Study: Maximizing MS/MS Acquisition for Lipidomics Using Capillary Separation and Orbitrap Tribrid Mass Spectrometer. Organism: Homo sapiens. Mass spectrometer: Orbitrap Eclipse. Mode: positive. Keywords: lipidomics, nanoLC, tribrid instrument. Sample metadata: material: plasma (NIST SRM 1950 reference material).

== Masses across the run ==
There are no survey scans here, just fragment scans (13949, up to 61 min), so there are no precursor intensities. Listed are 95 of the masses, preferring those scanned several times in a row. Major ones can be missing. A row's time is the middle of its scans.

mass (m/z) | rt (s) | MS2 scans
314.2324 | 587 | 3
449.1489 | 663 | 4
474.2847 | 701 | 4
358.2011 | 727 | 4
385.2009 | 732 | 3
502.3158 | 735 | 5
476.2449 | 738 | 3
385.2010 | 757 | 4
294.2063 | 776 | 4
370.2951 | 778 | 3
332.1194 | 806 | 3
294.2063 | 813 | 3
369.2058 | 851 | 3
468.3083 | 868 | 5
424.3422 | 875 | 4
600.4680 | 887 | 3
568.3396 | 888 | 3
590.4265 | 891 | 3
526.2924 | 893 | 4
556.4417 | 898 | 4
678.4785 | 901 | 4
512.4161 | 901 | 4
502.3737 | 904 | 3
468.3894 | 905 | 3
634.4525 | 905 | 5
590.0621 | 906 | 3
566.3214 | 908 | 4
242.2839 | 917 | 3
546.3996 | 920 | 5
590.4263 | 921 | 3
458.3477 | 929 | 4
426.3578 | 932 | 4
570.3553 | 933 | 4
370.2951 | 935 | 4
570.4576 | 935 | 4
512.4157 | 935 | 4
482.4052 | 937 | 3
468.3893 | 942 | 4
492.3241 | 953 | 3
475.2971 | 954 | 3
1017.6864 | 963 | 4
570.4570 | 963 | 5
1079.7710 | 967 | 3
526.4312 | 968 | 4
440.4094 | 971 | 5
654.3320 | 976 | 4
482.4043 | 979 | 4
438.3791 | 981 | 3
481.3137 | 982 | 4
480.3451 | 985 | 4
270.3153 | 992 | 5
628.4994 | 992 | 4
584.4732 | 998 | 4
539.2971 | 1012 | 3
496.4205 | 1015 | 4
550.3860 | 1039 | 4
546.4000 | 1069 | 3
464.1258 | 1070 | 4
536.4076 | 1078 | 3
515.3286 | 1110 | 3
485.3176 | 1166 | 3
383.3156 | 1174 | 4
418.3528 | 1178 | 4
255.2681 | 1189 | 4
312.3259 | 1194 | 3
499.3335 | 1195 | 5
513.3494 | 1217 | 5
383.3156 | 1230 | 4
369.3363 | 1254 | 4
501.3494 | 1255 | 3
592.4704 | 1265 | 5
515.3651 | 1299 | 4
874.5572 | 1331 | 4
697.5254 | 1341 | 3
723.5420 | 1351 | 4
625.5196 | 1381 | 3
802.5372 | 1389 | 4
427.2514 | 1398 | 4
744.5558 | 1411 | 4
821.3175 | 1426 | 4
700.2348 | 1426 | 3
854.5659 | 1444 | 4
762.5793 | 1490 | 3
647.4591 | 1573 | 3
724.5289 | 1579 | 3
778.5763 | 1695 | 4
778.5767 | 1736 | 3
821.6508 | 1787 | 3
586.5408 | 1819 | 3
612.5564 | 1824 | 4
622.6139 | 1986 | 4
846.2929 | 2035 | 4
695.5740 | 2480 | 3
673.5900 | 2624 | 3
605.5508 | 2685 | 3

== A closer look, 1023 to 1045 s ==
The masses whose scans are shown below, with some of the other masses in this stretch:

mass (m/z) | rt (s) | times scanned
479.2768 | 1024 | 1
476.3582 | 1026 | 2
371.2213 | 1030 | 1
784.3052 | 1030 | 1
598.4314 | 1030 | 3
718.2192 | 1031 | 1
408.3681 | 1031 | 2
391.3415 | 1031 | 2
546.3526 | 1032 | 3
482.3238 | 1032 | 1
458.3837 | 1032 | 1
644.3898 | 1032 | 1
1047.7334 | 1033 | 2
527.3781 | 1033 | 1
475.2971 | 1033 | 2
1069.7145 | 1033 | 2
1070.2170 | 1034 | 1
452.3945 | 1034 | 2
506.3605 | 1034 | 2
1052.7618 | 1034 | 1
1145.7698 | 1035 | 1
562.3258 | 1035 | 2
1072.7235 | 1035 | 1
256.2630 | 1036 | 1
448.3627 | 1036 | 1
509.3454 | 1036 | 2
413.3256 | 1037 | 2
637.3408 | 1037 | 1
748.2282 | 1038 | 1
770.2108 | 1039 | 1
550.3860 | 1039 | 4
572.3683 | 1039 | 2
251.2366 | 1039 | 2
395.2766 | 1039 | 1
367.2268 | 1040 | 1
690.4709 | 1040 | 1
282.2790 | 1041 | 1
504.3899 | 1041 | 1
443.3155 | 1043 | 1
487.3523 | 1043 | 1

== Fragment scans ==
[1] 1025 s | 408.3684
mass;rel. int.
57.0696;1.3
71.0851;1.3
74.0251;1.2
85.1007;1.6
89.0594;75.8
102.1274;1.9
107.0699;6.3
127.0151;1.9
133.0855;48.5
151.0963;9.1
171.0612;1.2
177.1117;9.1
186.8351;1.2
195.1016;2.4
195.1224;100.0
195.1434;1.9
Tentatively 2-[2-[2-(2-tetradecoxyethoxy)ethoxy]ethoxy]ethanol, CCCCCCCCCCCCCCOCCOCCOCCOCCO or a related isomer (C22H46O5, [M+NH4]+). Confidence 0.64. Class: Organooxygen compounds.
Peak formulas, by exact mass: 107.0699 C4H11O3+; 151.0963 C6H15O4+; 195.1224 C8H19O5+

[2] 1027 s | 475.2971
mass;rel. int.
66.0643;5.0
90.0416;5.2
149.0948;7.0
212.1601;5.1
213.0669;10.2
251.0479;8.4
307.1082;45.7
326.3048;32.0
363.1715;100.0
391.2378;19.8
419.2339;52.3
Likely formula C28H43O4P ([M+H]+, ion C28H44O4P+). Confidence 0.95. Class: Organic phosphoric acids and derivatives.
Peak formulas, by exact mass: 149.0948 C10H13O+; 213.0669 C10H14O3P+; 307.1082 C16H20O4P+; 363.1715 C20H28O4P+; 391.2378 C23H36O3P+ loss of C5H8O; 419.2339 C24H36O4P+ loss of C4H8
Candidates for C28H43O4P [M+H]+, with the chance of each: bis(2,4-ditert-butylphenyl) hydrogen phosphate, CC(C)(C)c1ccc(OP(=O)(O)Oc2ccc(C(C)(C)C)cc2C(C)(C)C)c(C(C)(C)C)c1, p=34%; not listed, p=66%

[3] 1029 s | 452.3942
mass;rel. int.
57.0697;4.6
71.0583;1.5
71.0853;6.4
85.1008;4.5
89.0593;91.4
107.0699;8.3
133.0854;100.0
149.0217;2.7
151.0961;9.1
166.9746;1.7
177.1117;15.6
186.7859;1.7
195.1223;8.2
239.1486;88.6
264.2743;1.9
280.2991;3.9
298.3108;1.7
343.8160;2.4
[M+NH4]+ of C24H50O6; probably CCCCCCCCCCCCCCOCCOCCOCCOCCOCCO or a near isomer. Confidence 0.74. Class: Organooxygen compounds.
Peak formulas, by exact mass: 57.0697 C4H9+; 71.0853 C5H11+; 85.1008 C6H13+; 107.0699 C4H11O3+; 151.0961 C6H15O4+; 195.1223 C8H19O5+; 239.1486 C10H23O6+

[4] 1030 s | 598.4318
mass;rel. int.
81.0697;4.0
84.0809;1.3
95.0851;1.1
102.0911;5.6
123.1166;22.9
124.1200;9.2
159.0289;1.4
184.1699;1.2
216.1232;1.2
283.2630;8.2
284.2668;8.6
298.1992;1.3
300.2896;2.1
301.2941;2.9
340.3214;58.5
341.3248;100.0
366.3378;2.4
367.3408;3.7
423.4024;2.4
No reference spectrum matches. No confident formula. Small ions: 123.1166 C9H15+, 102.0911 C5H12NO+.

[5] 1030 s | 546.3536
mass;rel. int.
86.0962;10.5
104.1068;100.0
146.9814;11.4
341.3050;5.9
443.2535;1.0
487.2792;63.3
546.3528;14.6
C26H54NO7P, seen as [M+Na]+: LPC 18:0.
Peak formulas, by exact mass: 86.0962 C5H12N+; 104.1068 C5H14NO+; 146.9814 C2H5NaO4P+; 341.3050 C21H41O3+; 443.2535 C21H41NaO6P+; 487.2792 C23H45NaO7P+ loss of C3H9N; 546.3528 C26H54NNaO7P+ precursor

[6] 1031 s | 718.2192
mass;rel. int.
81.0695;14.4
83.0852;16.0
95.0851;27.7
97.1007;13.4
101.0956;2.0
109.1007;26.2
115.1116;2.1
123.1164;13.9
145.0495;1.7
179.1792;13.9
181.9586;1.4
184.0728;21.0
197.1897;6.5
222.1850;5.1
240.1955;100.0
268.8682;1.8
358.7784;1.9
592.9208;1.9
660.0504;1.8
The ion is best explained as C30H40NO19+.
Peak formulas, by exact mass: 81.0695 C6H9+; 83.0852 C6H11+; 95.0851 C7H11+; 97.1007 C7H13+; 109.1007 C8H13+; 123.1164 C9H15+; 179.1792 C13H23+; 197.1897 C13H25O+; 222.1850 C14H24NO+; 240.1955 C14H26NO2+

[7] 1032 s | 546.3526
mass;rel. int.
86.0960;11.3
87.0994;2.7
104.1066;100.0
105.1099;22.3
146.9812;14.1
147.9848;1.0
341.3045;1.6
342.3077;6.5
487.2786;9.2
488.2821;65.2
C26H54NO7P, seen as [M+Na]+: LPC 18:0. Compound class: lysophosphatidylcholine.
Peak formulas, by exact mass: 86.0960 C5H12N+; 104.1066 C5H14NO+; 146.9812 C2H5NaO4P+; 341.3045 C21H41O3+; 487.2786 C23H45NaO7P+ loss of C3H9N

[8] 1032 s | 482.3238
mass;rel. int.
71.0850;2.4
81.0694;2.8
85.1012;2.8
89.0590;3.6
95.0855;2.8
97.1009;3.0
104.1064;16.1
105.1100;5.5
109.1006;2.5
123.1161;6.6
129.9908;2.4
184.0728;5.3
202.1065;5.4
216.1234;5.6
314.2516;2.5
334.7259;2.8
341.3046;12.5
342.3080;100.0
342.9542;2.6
Tentative composition C23H49NO7P+. Another ion of the same compound would help confirm this.

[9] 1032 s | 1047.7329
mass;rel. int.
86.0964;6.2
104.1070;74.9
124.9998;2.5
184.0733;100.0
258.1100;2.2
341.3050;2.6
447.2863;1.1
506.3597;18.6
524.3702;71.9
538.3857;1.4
Composition C52H109N2O14P2+; not identified further. Confidence 0.99. Class: Glycerophospholipids.
Peak formulas, by exact mass: 86.0964 C5H12N+; 104.1070 C5H14NO+; 184.0733 C5H15NO4P+

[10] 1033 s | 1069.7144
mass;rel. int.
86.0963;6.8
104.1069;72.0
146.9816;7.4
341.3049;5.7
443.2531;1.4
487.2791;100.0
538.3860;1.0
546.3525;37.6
Composition C52H108N2NaO14P2+; not identified further. Confidence 0.99. Class: Glycerophospholipids.
Peak formulas, by exact mass: 86.0963 C5H12N+; 104.1069 C5H14NO+; 146.9816 C2H5NaO4P+

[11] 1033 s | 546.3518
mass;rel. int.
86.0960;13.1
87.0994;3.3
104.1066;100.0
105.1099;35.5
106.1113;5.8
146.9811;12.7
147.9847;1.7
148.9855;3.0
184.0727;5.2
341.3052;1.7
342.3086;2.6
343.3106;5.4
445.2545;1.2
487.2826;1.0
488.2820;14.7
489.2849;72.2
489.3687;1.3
Likely the lipid LPC 18:0 (C26H54NO7P, [M+Na]+). Confidence 0.89.
Peak formulas, by exact mass: 86.0960 C5H12N+; 104.1066 C5H14NO+; 146.9811 C2H5NaO4P+

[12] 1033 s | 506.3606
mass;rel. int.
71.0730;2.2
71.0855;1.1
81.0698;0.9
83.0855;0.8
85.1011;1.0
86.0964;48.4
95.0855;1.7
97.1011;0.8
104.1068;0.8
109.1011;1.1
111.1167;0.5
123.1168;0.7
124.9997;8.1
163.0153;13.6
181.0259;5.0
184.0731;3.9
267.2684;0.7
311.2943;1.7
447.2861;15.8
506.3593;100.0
Composition C26H53NO6P+; not identified further. Confidence 1.00. Class: Glycerophospholipids.
Peak formulas, by exact mass: 86.0964 C5H12N+; 124.9997 C2H6O4P+; 163.0153 C5H8O4P+; 181.0259 C5H10O5P+; 184.0731 C5H15NO4P+; 447.2861 C23H44O6P+ loss of C3H9N; 506.3593 C26H53NO6P+ precursor

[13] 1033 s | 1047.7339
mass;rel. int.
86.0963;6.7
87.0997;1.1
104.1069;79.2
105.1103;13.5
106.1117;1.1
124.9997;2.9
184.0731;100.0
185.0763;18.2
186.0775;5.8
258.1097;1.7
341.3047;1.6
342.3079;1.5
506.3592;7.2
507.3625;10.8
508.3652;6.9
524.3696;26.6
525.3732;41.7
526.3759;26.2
Composition C52H109N2O14P2+; not identified further. Confidence 0.99. Class: Glycerophospholipids.
Peak formulas, by exact mass: 86.0963 C5H12N+; 104.1069 C5H14NO+; 184.0731 C5H15NO4P+; 506.3592 C26H53NO6P+; 508.3652 C26H56NO4P2+

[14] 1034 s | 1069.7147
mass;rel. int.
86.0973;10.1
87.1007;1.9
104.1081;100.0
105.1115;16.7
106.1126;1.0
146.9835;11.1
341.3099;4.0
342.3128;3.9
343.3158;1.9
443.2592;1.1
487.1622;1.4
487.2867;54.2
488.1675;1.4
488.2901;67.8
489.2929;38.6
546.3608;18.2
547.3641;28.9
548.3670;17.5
Composition C52H108N2NaO14P2+; not identified further. Another ion of the same compound would help confirm this.

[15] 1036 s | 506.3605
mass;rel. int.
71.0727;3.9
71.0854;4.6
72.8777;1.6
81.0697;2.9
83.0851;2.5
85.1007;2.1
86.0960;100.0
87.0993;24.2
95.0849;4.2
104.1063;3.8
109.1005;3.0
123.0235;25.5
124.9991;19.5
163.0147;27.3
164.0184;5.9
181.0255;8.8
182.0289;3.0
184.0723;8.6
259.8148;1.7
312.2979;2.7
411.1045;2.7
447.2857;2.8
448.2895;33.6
Composition C26H53NO6P+; not identified further. Confidence 0.97. Class: Glycerophospholipids.
Peak formulas, by exact mass: 71.0854 C5H11+; 86.0960 C5H12N+; 95.0849 C7H11+; 124.9991 C2H6O4P+; 163.0147 C5H8O4P+; 181.0255 C5H10O5P+; 184.0723 C5H15NO4P+

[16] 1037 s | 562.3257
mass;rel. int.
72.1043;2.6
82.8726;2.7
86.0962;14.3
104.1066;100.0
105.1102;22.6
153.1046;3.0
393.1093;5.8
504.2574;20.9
Likely the lipid LPC 18:0 (C26H54NO7P, [M+K]+). Confidence 0.72.
Peak formulas, by exact mass: 86.0962 C5H12N+; 104.1066 C5H14NO+

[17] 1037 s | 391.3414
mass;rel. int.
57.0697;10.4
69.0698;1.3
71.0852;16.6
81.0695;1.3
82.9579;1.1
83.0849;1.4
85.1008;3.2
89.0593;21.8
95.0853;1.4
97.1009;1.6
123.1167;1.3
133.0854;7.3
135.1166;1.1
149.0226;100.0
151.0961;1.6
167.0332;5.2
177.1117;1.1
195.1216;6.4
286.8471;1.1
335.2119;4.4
Appears at about the same time as scan 1, and together they fit one molecule, C22H46O5, as [M+NH4]+ there and [M+H]+ here. So this ion is probably C22H47O5+.

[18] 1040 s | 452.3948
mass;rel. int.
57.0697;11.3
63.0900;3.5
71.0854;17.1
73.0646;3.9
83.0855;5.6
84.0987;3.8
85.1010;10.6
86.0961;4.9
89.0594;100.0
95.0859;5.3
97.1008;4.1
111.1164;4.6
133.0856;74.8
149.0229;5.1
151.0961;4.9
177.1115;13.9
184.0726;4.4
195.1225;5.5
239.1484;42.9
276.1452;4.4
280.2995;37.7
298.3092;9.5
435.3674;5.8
[M+NH4]+ of C24H50O6; probably CCCCCCCCCCCCCCOCCOCCOCCOCCOCCO or a near isomer. Confidence 0.72. Class: Organooxygen compounds.
Peak formulas, by exact mass: 57.0697 C4H9+; 71.0854 C5H11+; 83.0855 C6H11+; 85.1010 C6H13+; 95.0859 C7H11+; 97.1008 C7H13+; 111.1164 C8H15+; 151.0961 C6H15O4+; 195.1225 C8H19O5+; 239.1484 C10H23O6+; 435.3674 C24H51O6+ loss of NH3

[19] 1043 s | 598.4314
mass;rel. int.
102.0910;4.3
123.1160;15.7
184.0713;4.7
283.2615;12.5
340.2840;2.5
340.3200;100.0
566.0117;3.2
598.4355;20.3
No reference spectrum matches. Tentative formulas, best first: C33H60NO8+, score 0.82. Assuming C33H60NO8+: assigned product ions: 340.3200 C21H42NO2+, 283.2615 C18H35O2+, 123.1160 C9H15+, 102.0910 C5H12NO+.

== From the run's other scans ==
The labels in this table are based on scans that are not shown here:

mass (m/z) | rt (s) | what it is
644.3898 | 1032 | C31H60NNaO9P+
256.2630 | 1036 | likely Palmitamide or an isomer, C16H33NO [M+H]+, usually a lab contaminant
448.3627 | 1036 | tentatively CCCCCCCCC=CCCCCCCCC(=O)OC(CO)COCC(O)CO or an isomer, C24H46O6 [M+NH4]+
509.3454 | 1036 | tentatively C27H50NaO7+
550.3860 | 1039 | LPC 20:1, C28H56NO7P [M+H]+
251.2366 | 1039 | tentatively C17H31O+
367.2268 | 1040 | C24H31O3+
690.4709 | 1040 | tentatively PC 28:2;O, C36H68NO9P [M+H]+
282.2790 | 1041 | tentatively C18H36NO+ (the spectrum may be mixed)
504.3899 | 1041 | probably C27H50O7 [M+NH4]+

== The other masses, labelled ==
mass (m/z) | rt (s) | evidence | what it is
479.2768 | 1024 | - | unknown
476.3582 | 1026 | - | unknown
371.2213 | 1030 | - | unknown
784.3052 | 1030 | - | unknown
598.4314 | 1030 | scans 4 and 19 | unknown
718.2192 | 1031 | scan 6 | C30H40NO19+
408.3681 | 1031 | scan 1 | tentatively 2-[2-[2-(2-tetradecoxyethoxy)ethoxy]ethoxy]ethanol or an isomer, C22H46O5 [M+NH4]+, usually a lab contaminant
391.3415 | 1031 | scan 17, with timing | probably [M+H]+ of the molecule that gives 408.3681 (C22H46O5), usually a lab contaminant
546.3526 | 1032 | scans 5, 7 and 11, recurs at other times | putatively LPC 18:0, C26H54NO7P [M+Na]+ (perhaps background, or a peak's tail)
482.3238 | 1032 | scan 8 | tentatively C23H49NO7P+
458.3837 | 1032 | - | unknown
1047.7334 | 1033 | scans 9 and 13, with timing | probably [2M+H]+ of the molecule that gives 562.3258 (likely LPC 18:0)
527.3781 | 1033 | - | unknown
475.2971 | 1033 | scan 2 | probably C28H43O4P [M+H]+
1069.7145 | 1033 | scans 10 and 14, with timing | probably [2M+Na]+ of the molecule that gives 562.3258 (likely LPC 18:0)
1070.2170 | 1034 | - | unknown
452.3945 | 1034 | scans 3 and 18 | likely CCCCCCCCCCCCCCOCCOCCOCCOCCOCCO or an isomer, C24H50O6 [M+NH4]+, usually a lab contaminant
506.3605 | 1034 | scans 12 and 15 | C26H53NO6P+
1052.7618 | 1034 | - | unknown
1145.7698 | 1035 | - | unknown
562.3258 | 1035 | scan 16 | likely LPC 18:0, C26H54NO7P [M+K]+
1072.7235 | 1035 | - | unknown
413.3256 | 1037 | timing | probably [M+H-H2O]+ of the molecule that gives 448.3627 (tentatively CCCCCCCCC=CCCCCCCCC(=O)OC(CO)COCC(O)CO or an isomer)
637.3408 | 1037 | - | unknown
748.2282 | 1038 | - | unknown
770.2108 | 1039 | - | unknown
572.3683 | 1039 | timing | probably [M+Na]+ of the molecule that gives 550.3860 (LPC 20:1)
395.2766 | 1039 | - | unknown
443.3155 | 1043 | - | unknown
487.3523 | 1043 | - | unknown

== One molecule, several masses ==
- At 1031 s, 2 masses probably come from one molecule, tentatively 2-[2-[2-(2-tetradecoxyethoxy)ethoxy]ethoxy]ethanol or an isomer (C22H46O5), usually a lab contaminant: 408.3681 [M+NH4]+ and 391.3415 [M+H]+.
- At 1035 s, 3 masses probably come from one molecule, likely LPC 18:0 (C26H54NO7P): 562.3258 [M+K]+, 1047.7334 [2M+H]+ and 1069.7145 [2M+Na]+.
- At 1036 s, 2 masses probably come from one molecule, tentatively CCCCCCCCC=CCCCCCCCC(=O)OC(CO)COCC(O)CO or an isomer (C24H46O6): 448.3627 [M+NH4]+ and 413.3256 [M+H-H2O]+.
- At 1039 s, 2 masses probably come from one molecule, LPC 20:1 (C28H56NO7P): 550.3860 [M+H]+ and 572.3683 [M+Na]+.